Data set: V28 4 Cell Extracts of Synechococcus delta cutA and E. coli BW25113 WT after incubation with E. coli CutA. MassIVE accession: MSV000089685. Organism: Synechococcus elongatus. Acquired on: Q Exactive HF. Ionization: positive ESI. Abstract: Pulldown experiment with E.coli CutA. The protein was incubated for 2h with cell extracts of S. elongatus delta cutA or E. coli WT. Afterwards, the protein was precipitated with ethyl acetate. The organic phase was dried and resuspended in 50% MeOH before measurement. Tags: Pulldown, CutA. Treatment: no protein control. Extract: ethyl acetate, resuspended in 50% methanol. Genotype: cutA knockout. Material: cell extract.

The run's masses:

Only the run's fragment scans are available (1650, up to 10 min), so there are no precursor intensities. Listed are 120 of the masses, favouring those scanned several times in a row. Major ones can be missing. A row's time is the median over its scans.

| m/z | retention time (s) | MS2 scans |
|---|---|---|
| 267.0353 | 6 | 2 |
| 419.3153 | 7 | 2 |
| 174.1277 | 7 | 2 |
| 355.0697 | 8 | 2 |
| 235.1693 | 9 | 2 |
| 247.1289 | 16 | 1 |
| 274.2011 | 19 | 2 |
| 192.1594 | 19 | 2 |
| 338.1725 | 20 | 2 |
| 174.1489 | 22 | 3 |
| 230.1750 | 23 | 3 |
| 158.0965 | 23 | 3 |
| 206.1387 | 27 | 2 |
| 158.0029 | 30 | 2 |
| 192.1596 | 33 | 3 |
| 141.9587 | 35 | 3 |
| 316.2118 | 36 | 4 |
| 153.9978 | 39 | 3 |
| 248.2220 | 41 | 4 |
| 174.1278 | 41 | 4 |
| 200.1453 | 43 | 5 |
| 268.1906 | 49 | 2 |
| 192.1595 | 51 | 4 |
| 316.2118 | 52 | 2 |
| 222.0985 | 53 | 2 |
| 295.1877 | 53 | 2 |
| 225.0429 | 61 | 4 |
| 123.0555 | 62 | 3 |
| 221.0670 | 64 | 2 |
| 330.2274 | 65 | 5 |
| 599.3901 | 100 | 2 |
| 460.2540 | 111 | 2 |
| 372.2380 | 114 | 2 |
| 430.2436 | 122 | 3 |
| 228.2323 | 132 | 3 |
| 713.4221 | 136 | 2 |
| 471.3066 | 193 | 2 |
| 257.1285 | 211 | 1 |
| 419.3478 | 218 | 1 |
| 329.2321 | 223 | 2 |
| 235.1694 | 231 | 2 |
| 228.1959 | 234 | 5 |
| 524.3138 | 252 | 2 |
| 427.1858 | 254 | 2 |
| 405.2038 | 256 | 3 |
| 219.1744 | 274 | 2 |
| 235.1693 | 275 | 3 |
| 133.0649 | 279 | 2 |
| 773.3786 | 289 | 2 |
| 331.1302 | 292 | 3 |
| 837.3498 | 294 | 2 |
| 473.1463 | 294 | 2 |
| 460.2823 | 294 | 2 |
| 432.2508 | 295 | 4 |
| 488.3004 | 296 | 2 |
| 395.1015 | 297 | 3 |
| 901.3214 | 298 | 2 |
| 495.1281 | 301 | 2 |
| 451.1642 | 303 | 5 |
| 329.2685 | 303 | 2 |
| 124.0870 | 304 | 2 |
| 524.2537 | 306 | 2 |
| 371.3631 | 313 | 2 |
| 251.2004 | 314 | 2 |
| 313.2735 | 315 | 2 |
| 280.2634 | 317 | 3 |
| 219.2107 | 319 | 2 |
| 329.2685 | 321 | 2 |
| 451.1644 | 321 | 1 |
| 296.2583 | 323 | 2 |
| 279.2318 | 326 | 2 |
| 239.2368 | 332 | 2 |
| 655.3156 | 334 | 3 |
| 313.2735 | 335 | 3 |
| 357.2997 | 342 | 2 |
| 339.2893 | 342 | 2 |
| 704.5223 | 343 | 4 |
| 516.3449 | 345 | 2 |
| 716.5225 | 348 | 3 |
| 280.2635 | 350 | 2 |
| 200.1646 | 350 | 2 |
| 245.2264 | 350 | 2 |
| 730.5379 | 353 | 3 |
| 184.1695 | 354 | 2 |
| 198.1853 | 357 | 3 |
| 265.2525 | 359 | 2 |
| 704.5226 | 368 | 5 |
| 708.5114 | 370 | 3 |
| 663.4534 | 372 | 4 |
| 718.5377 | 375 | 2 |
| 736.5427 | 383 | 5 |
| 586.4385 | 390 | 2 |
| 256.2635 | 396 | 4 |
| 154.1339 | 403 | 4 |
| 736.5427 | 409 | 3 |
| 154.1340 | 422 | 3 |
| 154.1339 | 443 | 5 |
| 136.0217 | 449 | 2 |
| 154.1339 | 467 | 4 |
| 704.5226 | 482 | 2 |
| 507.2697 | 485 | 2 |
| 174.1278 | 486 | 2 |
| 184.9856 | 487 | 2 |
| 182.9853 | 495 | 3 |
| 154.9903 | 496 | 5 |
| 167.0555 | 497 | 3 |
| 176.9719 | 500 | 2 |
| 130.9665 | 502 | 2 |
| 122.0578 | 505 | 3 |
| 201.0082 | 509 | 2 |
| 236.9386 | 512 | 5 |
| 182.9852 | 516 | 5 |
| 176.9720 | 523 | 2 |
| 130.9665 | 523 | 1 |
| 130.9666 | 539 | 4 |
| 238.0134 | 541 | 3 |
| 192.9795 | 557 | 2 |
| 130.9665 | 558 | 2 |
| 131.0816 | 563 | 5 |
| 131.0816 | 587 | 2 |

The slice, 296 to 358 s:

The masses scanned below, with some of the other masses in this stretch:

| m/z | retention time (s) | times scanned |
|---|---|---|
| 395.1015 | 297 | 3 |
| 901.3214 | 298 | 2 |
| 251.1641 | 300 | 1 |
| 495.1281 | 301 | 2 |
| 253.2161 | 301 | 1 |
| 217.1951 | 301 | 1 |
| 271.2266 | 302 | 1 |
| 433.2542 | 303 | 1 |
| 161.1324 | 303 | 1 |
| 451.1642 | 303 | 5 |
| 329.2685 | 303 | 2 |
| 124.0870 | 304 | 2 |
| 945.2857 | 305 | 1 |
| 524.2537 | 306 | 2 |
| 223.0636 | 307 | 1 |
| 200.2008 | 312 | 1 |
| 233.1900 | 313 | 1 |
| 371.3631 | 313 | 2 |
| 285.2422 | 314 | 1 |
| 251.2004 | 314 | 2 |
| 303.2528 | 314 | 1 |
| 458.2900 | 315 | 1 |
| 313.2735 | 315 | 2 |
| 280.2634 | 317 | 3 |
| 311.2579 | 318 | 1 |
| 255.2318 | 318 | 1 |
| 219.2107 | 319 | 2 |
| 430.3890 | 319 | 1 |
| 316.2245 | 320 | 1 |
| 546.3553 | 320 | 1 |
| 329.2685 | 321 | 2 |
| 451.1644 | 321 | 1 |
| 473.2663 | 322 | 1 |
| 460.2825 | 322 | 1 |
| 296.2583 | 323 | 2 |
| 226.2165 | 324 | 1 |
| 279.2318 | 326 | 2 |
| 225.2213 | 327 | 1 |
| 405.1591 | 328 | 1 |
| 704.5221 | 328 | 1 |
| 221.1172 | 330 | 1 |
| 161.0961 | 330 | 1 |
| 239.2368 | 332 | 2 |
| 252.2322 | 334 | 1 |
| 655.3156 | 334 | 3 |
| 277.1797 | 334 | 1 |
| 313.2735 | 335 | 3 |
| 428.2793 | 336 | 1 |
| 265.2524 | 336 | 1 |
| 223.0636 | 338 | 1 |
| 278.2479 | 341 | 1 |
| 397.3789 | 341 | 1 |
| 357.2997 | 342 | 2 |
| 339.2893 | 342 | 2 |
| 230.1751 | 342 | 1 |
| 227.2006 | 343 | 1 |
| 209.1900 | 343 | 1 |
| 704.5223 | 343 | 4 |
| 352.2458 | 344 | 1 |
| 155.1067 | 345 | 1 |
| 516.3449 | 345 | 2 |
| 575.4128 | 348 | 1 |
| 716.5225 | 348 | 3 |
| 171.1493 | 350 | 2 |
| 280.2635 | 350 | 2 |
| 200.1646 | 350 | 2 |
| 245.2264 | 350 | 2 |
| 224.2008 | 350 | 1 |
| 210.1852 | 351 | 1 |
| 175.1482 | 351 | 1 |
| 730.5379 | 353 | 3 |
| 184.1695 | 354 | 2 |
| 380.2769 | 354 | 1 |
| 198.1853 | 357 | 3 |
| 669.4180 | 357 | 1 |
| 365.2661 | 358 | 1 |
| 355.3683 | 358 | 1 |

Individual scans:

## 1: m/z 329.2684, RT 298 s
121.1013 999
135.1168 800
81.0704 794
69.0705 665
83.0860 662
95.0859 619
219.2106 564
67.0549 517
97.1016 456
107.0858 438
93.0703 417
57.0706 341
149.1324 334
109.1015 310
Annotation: Lipid MG 16:1 (C19H36O4, [M+H]+); chains and positions are not fixed.
Peaks: 219.2106 C16H27+; 149.1324 C11H17+; 135.1168 C10H15+; 121.1013 C9H13+; 109.1015 C8H13+; 107.0858 C8H11+; 97.1016 C7H13+; 95.0859 C7H11+; 93.0703 C7H9+; 83.0860 C6H11+; 81.0704 C6H9+; 69.0705 C5H9+; 67.0549 C5H7+; 57.0706 C4H9+

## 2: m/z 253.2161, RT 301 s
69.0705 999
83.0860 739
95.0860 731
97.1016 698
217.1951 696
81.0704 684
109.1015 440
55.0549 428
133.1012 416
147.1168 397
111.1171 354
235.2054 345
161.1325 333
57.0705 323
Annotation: Ion formula C16H29O2+; adduct and structure open. Likely class: Fatty Acyls.
Peaks: 217.1951 C16H25+ (2 H2O lost); 133.1012 C10H13+; 111.1171 C8H15+; 109.1015 C8H13+; 97.1016 C7H13+; 95.0860 C7H11+; 83.0860 C6H11+; 81.0704 C6H9+; 69.0705 C5H9+; 57.0705 C4H9+; 55.0549 C4H7+

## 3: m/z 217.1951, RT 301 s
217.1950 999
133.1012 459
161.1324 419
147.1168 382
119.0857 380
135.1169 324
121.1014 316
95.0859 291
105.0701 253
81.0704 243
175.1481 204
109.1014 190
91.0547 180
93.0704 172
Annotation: Ion formula C16H25+; adduct and structure open.
Peaks: 217.1950 precursor; 175.1481 C13H19+ (C3H6 lost); 161.1324 C12H17+ (C4H8 lost); 147.1168 C11H15+ (C5H10 lost); 135.1169 C10H15+ (C6H10 lost); 133.1012 C10H13+ (C6H12 lost); 121.1014 C9H13+ (C7H12 lost); 119.0857 C9H11+ (C7H14 lost); 109.1014 C8H13+; 105.0701 C8H9+; 95.0859 C7H11+; 93.0704 C7H9+; 91.0547 C7H7+; 81.0704 C6H9+

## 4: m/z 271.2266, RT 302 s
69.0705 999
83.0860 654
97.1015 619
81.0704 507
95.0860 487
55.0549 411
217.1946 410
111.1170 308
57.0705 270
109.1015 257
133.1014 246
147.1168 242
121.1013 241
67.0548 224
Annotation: Ion formula C16H31O3+; adduct and structure open.
Peaks: 147.1168 C11H15+; 133.1014 C10H13+; 121.1013 C9H13+; 111.1170 C8H15+; 109.1015 C8H13+; 97.1015 C7H13+; 95.0860 C7H11+; 83.0860 C6H11+; 81.0704 C6H9+; 69.0705 C5H9+; 67.0548 C5H7+; 57.0705 C4H9+; 55.0549 C4H7+

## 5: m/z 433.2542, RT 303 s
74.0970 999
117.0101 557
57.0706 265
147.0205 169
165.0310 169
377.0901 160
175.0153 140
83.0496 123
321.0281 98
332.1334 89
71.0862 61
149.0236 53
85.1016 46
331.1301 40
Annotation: Fragments with one fitting formula: 83.0496 C5H7O+, 74.0970 C4H12N+, 71.0862 C5H11+, 57.0706 C4H9+. No confident formula. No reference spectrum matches.

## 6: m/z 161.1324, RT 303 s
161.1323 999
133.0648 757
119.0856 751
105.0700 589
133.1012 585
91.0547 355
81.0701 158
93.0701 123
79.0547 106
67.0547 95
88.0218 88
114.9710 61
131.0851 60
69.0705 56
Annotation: Ion formula C12H17+; adduct and structure open.
Peaks: 161.1323 precursor; 133.1012 C10H13+ (C2H4 lost); 131.0851 C10H11+ (C2H6 lost); 119.0856 C9H11+ (C3H6 lost); 105.0700 C8H9+ (C4H8 lost); 93.0701 C7H9+ (C5H8 lost); 91.0547 C7H7+ (C5H10 lost); 81.0701 C6H9+ (C6H8 lost); 79.0547 C6H7+ (C6H10 lost); 69.0705 C5H9+ (C7H8 lost); 67.0547 C5H7+ (C7H10 lost)
Ranked candidates for C12H18O [M+H-H2O]+: 1-ethenyl-2-methyl-5-prop-1-en-2-ylcyclohex-2-en-1-ol, C=CC1(O)CC(C(=C)C)CC=C1C: 0.03; CC1(C)C2CC=C(C3(O)CC3)C1C2: 0.03; 3-(6,6-dimethyl-2-bicyclo[3.1.1]hept-2-enyl)prop-2-en-1-ol, CC1(C)C2CC=C(C=CCO)C1C2: 0.03; 4,7-dimethyl-2,3,4,4a,5,6-hexahydronaphthalen-2-ol, CC1=CC2=CC(O)CC(C)C2CC1: 0.03; something else: 0.88

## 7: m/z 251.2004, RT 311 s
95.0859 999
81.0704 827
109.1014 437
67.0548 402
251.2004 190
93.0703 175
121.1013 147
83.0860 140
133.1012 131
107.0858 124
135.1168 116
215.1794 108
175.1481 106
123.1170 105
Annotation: Ion formula C16H27O2+; adduct and structure open. Likely class: Fatty Acyls.
Peaks: 251.2004 precursor; 215.1794 C16H23+ (2 H2O lost); 175.1481 C13H19+ (C3H8O2 lost); 135.1168 C10H15+; 133.1012 C10H13+; 123.1170 C9H15+; 121.1013 C9H13+; 109.1014 C8H13+; 107.0858 C8H11+; 95.0859 C7H11+; 93.0703 C7H9+; 83.0860 C6H11+; 81.0704 C6H9+; 67.0548 C5H7+

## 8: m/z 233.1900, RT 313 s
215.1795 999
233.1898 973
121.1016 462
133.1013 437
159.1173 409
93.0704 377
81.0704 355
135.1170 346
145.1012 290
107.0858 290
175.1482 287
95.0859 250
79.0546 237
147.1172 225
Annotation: Ion formula C16H25O+; adduct and structure open.
Peaks: 233.1898 precursor; 215.1795 C16H23+ (H2O lost); 175.1482 C13H19+ (C3H6O lost); 159.1173 C12H15+ (C4H10O lost); 147.1172 C11H15+ (C5H10O lost); 145.1012 C11H13+ (C5H12O lost); 135.1170 C10H15+ (C6H10O lost); 133.1013 C10H13+; 121.1016 C9H13+; 107.0858 C8H11+; 95.0859 C7H11+; 93.0704 C7H9+; 81.0704 C6H9+; 79.0546 C6H7+

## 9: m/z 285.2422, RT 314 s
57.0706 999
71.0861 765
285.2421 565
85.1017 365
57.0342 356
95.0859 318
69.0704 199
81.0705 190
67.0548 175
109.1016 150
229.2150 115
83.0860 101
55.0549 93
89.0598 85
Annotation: Ion formula C17H33O3+; adduct and structure open. Likely class: Glycerolipids.
Peaks: 285.2421 precursor; 109.1016 C8H13+; 95.0859 C7H11+; 85.1017 C6H13+; 83.0860 C6H11+; 81.0705 C6H9+; 71.0861 C5H11+; 69.0704 C5H9+; 67.0548 C5H7+; 57.0706 C4H9+; 57.0342 C3H5O+; 55.0549 C4H7+

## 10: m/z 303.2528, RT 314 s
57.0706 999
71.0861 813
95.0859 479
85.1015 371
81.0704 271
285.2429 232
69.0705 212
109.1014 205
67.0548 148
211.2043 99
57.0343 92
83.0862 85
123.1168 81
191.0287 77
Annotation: MG 14:0, C17H34O4, [M+H]+ (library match). Belongs to monoacylglycerol.
Peaks: 285.2429 C17H33O3+ (H2O lost); 123.1168 C9H15+; 109.1014 C8H13+; 95.0859 C7H11+; 85.1015 C6H13+; 83.0862 C6H11+; 81.0704 C6H9+; 71.0861 C5H11+; 69.0705 C5H9+; 67.0548 C5H7+; 57.0706 C4H9+; 57.0343 C3H5O+

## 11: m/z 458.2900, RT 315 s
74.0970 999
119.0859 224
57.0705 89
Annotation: Formula candidates: C27H40NO5+, score 0.87. Assuming C27H40NO5+: fragment formulas: 119.0859 C9H11+, 74.0970 C4H12N+, 57.0705 C4H9+. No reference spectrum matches.

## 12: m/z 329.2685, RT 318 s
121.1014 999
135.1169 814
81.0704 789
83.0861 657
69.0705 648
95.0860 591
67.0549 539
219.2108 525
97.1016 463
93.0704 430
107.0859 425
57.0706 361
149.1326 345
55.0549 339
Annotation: Lipid MG 16:1 (C19H36O4, [M+H]+); chains and positions are not fixed.
Peaks: 219.2108 C16H27+; 149.1326 C11H17+; 135.1169 C10H15+; 121.1014 C9H13+; 107.0859 C8H11+; 97.1016 C7H13+; 95.0860 C7H11+; 93.0704 C7H9+; 83.0861 C6H11+; 81.0704 C6H9+; 69.0705 C5H9+; 67.0549 C5H7+; 57.0706 C4H9+; 55.0549 C4H7+

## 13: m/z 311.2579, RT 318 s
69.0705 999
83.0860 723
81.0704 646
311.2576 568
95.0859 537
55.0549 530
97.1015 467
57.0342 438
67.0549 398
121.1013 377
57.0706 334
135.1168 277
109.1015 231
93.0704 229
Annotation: Comes out with scan 12, and the two masses fit one molecule, C19H36O4, as [M+H]+ there and [M+H-H2O]+ here. The ion is then C19H35O3+.
Peaks: 311.2576 precursor; 135.1168 C10H15+; 121.1013 C9H13+; 109.1015 C8H13+; 97.1015 C7H13+; 95.0859 C7H11+; 93.0704 C7H9+; 83.0860 C6H11+; 81.0704 C6H9+; 69.0705 C5H9+; 67.0549 C5H7+; 57.0706 C4H9+; 57.0342 C3H5O+; 55.0549 C4H7+

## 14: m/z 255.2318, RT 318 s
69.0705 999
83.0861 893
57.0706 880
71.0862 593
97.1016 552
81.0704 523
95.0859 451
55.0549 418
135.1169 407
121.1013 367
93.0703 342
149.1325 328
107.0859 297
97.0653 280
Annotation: Ion formula C16H31O2+; adduct and structure open.
Peaks: 135.1169 C10H15+; 121.1013 C9H13+; 107.0859 C8H11+; 97.1016 C7H13+; 97.0653 C6H9O+; 95.0859 C7H11+; 93.0703 C7H9+; 83.0861 C6H11+; 81.0704 C6H9+; 71.0862 C5H11+; 69.0705 C5H9+; 57.0706 C4H9+; 55.0549 C4H7+

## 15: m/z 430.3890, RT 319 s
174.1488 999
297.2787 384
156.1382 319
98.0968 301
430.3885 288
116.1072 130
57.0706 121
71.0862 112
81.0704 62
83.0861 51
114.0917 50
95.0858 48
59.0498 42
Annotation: C25H52NO4+; most likely C25H51NO4 as [M+H]+. No structure assigned. Likely class: Fatty Acyls.
Peaks: 430.3885 precursor; 174.1488 C9H20NO2+; 156.1382 C9H18NO+; 116.1072 C6H14NO+; 114.0917 C6H12NO+; 98.0968 C6H12N+; 95.0858 C7H11+; 83.0861 C6H11+; 81.0704 C6H9+; 71.0862 C5H11+; 59.0498 C3H7O+; 57.0706 C4H9+
Ranked candidates for C25H51NO4 [M+H]+: CCCCCCCCCCCCCCCC(=O)OC(C)CN(CC(C)O)CC(C)O (in silico): 0.19; something else: 0.81

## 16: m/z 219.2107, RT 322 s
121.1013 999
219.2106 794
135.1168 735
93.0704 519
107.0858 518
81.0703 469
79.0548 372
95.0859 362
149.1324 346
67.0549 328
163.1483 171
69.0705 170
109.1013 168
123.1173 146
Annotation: Ion formula C16H27+; adduct and structure open.
Peaks: 219.2106 precursor; 163.1483 C12H19+ (C4H8 lost); 149.1324 C11H17+ (C5H10 lost); 135.1168 C10H15+ (C6H12 lost); 123.1173 C9H15+ (C7H12 lost); 121.1013 C9H13+ (C7H14 lost); 109.1013 C8H13+; 107.0858 C8H11+; 95.0859 C7H11+; 93.0704 C7H9+; 81.0703 C6H9+; 79.0548 C6H7+; 69.0705 C5H9+; 67.0549 C5H7+

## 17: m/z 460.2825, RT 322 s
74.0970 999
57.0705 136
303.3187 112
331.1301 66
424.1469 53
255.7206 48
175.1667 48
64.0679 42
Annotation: Fragments with one fitting formula: 74.0970 C4H12N+, 57.0705 C4H9+. No confident formula. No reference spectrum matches.

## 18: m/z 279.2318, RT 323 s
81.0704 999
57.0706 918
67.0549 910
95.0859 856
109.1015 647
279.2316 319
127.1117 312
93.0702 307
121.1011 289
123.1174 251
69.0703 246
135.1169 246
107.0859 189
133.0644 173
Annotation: Ion formula C18H31O2+; adduct and structure open. Likely class: Fatty Acyls.
Peaks: 279.2316 precursor; 135.1169 C10H15+; 133.0644 C9H9O+; 127.1117 C8H15O+; 123.1174 C9H15+; 121.1011 C9H13+; 109.1015 C8H13+; 107.0859 C8H11+; 95.0859 C7H11+; 93.0702 C7H9+; 81.0704 C6H9+; 69.0703 C5H9+; 67.0549 C5H7+; 57.0706 C4H9+

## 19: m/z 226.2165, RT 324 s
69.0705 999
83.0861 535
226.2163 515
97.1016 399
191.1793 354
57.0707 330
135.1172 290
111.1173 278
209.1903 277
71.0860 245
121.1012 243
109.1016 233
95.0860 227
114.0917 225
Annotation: Ion formula C14H28NO+; adduct and structure open. Likely class: Fatty Acyls.
Peaks: 226.2163 precursor; 209.1903 C14H25O+ (NH3 lost); 191.1793 C14H23+ (H2O + NH3 lost); 121.1012 C9H13+; 114.0917 C6H12NO+; 111.1173 C8H15+; 109.1016 C8H13+; 97.1016 C7H13+; 95.0860 C7H11+; 83.0861 C6H11+; 71.0860 C5H11+; 69.0705 C5H9+; 57.0707 C4H9+

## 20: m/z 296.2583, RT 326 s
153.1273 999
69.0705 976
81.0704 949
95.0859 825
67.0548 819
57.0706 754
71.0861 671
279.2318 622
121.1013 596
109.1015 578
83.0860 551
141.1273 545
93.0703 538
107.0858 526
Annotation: Ion formula C18H34NO2+; adduct and structure open.
Peaks: 279.2318 C18H31O2+ (NH3 lost); 153.1273 C10H17O+; 141.1273 C9H17O+; 121.1013 C9H13+; 109.1015 C8H13+; 107.0858 C8H11+; 95.0859 C7H11+; 93.0703 C7H9+; 83.0860 C6H11+; 81.0704 C6H9+; 71.0861 C5H11+; 69.0705 C5H9+; 67.0548 C5H7+; 57.0706 C4H9+

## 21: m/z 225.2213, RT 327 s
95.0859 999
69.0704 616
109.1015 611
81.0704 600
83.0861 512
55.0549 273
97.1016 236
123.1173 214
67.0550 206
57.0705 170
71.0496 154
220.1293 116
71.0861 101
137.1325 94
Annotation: Ion formula C15H29O+; adduct and structure open.
Peaks: 137.1325 C10H17+ (C5H12O lost); 123.1173 C9H15+; 109.1015 C8H13+; 97.1016 C7H13+; 95.0859 C7H11+; 83.0861 C6H11+; 81.0704 C6H9+; 71.0861 C5H11+; 71.0496 C4H7O+; 69.0704 C5H9+; 67.0550 C5H7+; 57.0705 C4H9+; 55.0549 C4H7+

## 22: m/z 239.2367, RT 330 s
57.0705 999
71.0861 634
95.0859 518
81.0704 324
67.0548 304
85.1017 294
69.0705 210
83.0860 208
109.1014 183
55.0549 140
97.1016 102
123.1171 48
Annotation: Ion formula C16H31O+; adduct and structure open. Likely class: Fatty Acyls.
Peaks: 123.1171 C9H15+; 109.1014 C8H13+; 97.1016 C7H13+; 95.0859 C7H11+; 85.1017 C6H13+; 83.0860 C6H11+; 81.0704 C6H9+; 71.0861 C5H11+; 69.0705 C5H9+; 67.0548 C5H7+; 57.0705 C4H9+; 55.0549 C4H7+

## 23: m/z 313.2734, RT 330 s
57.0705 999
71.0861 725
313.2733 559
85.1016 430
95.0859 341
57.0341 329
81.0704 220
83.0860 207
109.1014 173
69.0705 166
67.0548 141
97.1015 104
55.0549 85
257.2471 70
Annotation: Ion formula C19H37O3+; adduct and structure open. Likely class: Glycerolipids.
Peaks: 313.2733 precursor; 109.1014 C8H13+; 97.1015 C7H13+; 95.0859 C7H11+; 85.1016 C6H13+; 83.0860 C6H11+; 81.0704 C6H9+; 71.0861 C5H11+; 69.0705 C5H9+; 67.0548 C5H7+; 57.0705 C4H9+; 57.0341 C3H5O+; 55.0549 C4H7+

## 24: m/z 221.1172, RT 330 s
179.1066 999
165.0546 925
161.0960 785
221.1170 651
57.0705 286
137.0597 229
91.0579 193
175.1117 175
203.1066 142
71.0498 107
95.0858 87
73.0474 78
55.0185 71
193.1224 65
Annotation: C13H17O3+; most likely C13H16O3 as [M+H]+. No structure assigned.
Peaks: 221.1170 precursor; 203.1066 C13H15O2+ (H2O lost); 193.1224 C12H17O2+ (CO lost); 179.1066 C11H15O2+ (C2H2O lost); 175.1117 C12H15O+ (CH2O2 lost); 165.0546 C9H9O3+ (C4H8 lost); 161.0960 C11H13O+ (C2H4O2 lost); 137.0597 C8H9O2+ (C5H8O lost); 95.0858 C7H11+; 71.0498 C4H7O+; 57.0705 C4H9+; 55.0185 C3H3O+
Ranked candidates for C13H16O3 [M+H]+: 1-(5-Acetyl-2-hydroxyphenyl)-3-methylbutan-1-one, CC(=O)c1ccc(O)c(C(=O)CC(C)C)c1: 0.10; 7-tert-butyl-1-oxaspiro[4.5]deca-6,9-diene-2,8-dione, CC(C)(C)C1=CC2(C=CC1=O)CCC(=O)O2: 0.03; something else: 0.87

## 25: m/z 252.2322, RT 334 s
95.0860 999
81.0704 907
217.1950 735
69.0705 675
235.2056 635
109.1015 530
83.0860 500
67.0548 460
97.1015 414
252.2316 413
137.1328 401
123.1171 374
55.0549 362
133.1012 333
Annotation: Tentatively the lipid FA 16:2 amide (C16H29NO, [M+H]+).
Peaks: 252.2316 precursor; 235.2056 C16H27O+ (NH3 lost); 217.1950 C16H25+ (H2O + NH3 lost); 137.1328 C10H17+; 133.1012 C10H13+; 123.1171 C9H15+; 109.1015 C8H13+; 97.1015 C7H13+; 95.0860 C7H11+; 83.0860 C6H11+; 81.0704 C6H9+; 69.0705 C5H9+; 67.0548 C5H7+; 55.0549 C4H7+

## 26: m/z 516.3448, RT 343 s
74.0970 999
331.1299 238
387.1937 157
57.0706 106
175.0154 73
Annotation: Fragments with one fitting formula: 74.0970 C4H12N+, 57.0706 C4H9+. No confident formula. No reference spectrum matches.

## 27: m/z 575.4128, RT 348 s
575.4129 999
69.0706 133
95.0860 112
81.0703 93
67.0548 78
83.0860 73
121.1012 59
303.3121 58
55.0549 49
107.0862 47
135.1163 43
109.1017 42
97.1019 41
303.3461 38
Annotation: C29H60NaO9+; most likely C29H60O9 as [M+Na]+. No structure assigned. Another ion of the same compound would help confirm this.
Peaks: 575.4129 precursor; 135.1163 C10H15+; 121.1012 C9H13+; 109.1017 C8H13+; 107.0862 C8H11+; 97.1019 C7H13+; 95.0860 C7H11+; 83.0860 C6H11+; 81.0703 C6H9+; 69.0706 C5H9+; 67.0548 C5H7+; 55.0549 C4H7+

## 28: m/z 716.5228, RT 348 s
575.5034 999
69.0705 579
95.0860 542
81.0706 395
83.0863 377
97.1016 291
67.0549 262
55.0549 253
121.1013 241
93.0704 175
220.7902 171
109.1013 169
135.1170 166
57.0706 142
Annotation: [M+H]+ of PE 34:2, C39H74NO8P (rule-based lipid annotation). Sum composition; the individual chains are not resolved.
Peaks: 135.1170 C10H15+; 121.1013 C9H13+; 109.1013 C8H13+; 97.1016 C7H13+; 95.0860 C7H11+; 93.0704 C7H9+; 83.0863 C6H11+; 81.0706 C6H9+; 69.0705 C5H9+; 67.0549 C5H7+; 57.0706 C4H9+; 55.0549 C4H7+

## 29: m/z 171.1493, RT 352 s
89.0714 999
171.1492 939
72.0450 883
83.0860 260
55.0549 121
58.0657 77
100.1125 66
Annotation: C9H19N2O+; most likely C9H18N2O as [M+H]+. No structure assigned.
Peaks: 171.1492 precursor; 100.1125 C6H14N+ (C3H5NO lost); 89.0714 C3H9N2O+ (C6H10 lost); 83.0860 C6H11+ (C3H8N2O lost); 72.0450 C3H6NO+ (C6H13N lost); 58.0657 C3H8N+; 55.0549 C4H7+
Ranked candidates for C9H18N2O [M+H]+: 3-Cyclohexyl-1,1-dimethylurea, CN(C)C(=O)NC1CCCCC1: 0.28; something else: 0.72

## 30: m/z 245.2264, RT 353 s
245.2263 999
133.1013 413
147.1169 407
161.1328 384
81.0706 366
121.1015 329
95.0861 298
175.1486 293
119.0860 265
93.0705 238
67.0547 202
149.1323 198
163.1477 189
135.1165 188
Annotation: Ion formula C18H29+; adduct and structure open. May be an in-source fragment.
Peaks: 245.2263 precursor; 175.1486 C13H19+ (C5H10 lost); 163.1477 C12H19+ (C6H10 lost); 161.1328 C12H17+ (C6H12 lost); 149.1323 C11H17+ (C7H12 lost); 147.1169 C11H15+ (C7H14 lost); 135.1165 C10H15+; 133.1013 C10H13+; 121.1015 C9H13+; 119.0860 C9H11+; 95.0861 C7H11+; 93.0705 C7H9+; 81.0706 C6H9+; 67.0547 C5H7+

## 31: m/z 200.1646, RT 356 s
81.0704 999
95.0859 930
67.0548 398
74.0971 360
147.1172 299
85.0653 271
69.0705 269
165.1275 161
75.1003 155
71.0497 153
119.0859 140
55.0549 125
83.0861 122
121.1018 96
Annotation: Ion formula C11H22NO2+; adduct and structure open.
Peaks: 165.1275 C11H17O+ (H2O + NH3 lost); 147.1172 C11H15+ (2 H2O + NH3 lost); 121.1018 C9H13+; 119.0859 C9H11+; 95.0859 C7H11+; 85.0653 C5H9O+; 83.0861 C6H11+; 81.0704 C6H9+; 74.0971 C4H12N+; 71.0497 C4H7O+; 69.0705 C5H9+; 67.0548 C5H7+; 55.0549 C4H7+

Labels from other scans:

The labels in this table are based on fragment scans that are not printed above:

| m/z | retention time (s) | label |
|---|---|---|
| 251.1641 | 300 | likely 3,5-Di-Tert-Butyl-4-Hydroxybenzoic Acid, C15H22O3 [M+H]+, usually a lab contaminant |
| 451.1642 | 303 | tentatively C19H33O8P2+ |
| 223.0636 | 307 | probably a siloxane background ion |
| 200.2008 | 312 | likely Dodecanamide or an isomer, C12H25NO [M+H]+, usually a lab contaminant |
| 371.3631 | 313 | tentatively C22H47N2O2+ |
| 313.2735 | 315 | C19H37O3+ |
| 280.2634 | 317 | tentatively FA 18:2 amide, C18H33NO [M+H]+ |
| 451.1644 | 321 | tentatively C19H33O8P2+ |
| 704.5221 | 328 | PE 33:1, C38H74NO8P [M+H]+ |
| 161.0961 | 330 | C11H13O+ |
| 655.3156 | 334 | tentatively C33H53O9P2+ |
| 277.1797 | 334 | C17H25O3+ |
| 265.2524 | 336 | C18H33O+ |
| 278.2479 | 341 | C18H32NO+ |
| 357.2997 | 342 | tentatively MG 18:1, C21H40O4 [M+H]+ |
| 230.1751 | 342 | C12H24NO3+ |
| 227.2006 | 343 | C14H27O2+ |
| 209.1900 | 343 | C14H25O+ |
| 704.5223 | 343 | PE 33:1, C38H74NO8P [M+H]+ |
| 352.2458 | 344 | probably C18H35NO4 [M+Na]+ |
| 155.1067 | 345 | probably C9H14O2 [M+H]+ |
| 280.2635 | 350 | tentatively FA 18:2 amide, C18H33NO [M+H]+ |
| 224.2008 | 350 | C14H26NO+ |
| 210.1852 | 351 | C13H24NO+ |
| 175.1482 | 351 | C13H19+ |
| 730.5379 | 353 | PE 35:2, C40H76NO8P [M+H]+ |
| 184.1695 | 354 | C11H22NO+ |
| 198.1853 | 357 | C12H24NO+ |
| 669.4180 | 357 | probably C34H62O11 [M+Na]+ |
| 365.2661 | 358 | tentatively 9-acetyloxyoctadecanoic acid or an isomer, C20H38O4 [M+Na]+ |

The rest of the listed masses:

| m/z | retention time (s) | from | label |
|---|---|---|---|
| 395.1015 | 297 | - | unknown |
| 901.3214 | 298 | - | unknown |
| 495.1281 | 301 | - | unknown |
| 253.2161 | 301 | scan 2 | C16H29O2+ |
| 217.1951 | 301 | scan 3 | C16H25+ |
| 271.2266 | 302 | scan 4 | C16H31O3+ |
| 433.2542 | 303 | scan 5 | unknown |
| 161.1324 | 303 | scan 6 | C12H17+ |
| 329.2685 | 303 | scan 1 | MG 16:1, C19H36O4 [M+H]+ |
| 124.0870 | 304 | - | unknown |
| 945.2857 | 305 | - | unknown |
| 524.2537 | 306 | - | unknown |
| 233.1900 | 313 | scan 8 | C16H25O+ |
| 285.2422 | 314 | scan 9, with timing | probably [M+H-H2O]+ of the molecule that gives 303.2528 (putatively MG 14:0) |
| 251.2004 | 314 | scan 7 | C16H27O2+ |
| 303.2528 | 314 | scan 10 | putatively MG 14:0, C17H34O4 [M+H]+ |
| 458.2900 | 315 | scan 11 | unknown |
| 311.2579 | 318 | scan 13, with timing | probably [M+H-H2O]+ of the molecule that gives 329.2685 (MG 16:1) |
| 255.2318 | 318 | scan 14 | C16H31O2+ |
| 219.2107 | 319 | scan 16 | C16H27+ |
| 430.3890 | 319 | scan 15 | probably C25H51NO4 [M+H]+ |
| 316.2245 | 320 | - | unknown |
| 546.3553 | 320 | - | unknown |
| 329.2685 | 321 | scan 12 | MG 16:1, C19H36O4 [M+H]+ |
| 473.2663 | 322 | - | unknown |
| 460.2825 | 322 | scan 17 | unknown |
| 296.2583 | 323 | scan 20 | C18H34NO2+ |
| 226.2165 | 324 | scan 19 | C14H28NO+ |
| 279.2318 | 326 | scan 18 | C18H31O2+ |
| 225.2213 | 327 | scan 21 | C15H29O+ |
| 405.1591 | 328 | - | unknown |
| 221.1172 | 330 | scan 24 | probably C13H16O3 [M+H]+ |
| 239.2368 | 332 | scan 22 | C16H31O+ |
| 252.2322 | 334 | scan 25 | tentatively FA 16:2 amide, C16H29NO [M+H]+ |
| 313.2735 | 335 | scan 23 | C19H37O3+ |
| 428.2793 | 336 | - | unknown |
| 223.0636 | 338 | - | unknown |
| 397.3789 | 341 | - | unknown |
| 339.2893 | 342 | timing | probably [M+H-H2O]+ of the molecule that gives 357.2997 (tentatively MG 18:1) |
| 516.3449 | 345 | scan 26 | unknown |
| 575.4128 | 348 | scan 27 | probably C29H60O9 [M+Na]+ |
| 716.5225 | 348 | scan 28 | PE 34:2, C39H74NO8P [M+H]+ |
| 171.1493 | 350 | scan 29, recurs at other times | probably C9H18N2O [M+H]+ (perhaps background, or a peak's tail) |
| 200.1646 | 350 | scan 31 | C11H22NO2+ |
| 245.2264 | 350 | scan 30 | C18H29+ |
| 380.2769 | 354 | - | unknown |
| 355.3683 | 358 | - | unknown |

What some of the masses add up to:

- At 314 s, 2 masses probably come from one molecule, putatively MG 14:0 (C17H34O4): 303.2528 [M+H]+ and 285.2422 [M+H-H2O]+.
- At 321 s, 2 masses probably come from one molecule, MG 16:1 (C19H36O4): 329.2685 [M+H]+ and 311.2579 [M+H-H2O]+.
- At 342 s, 2 masses probably come from one molecule, tentatively MG 18:1 (C21H40O4): 357.2997 [M+H]+ and 339.2893 [M+H-H2O]+.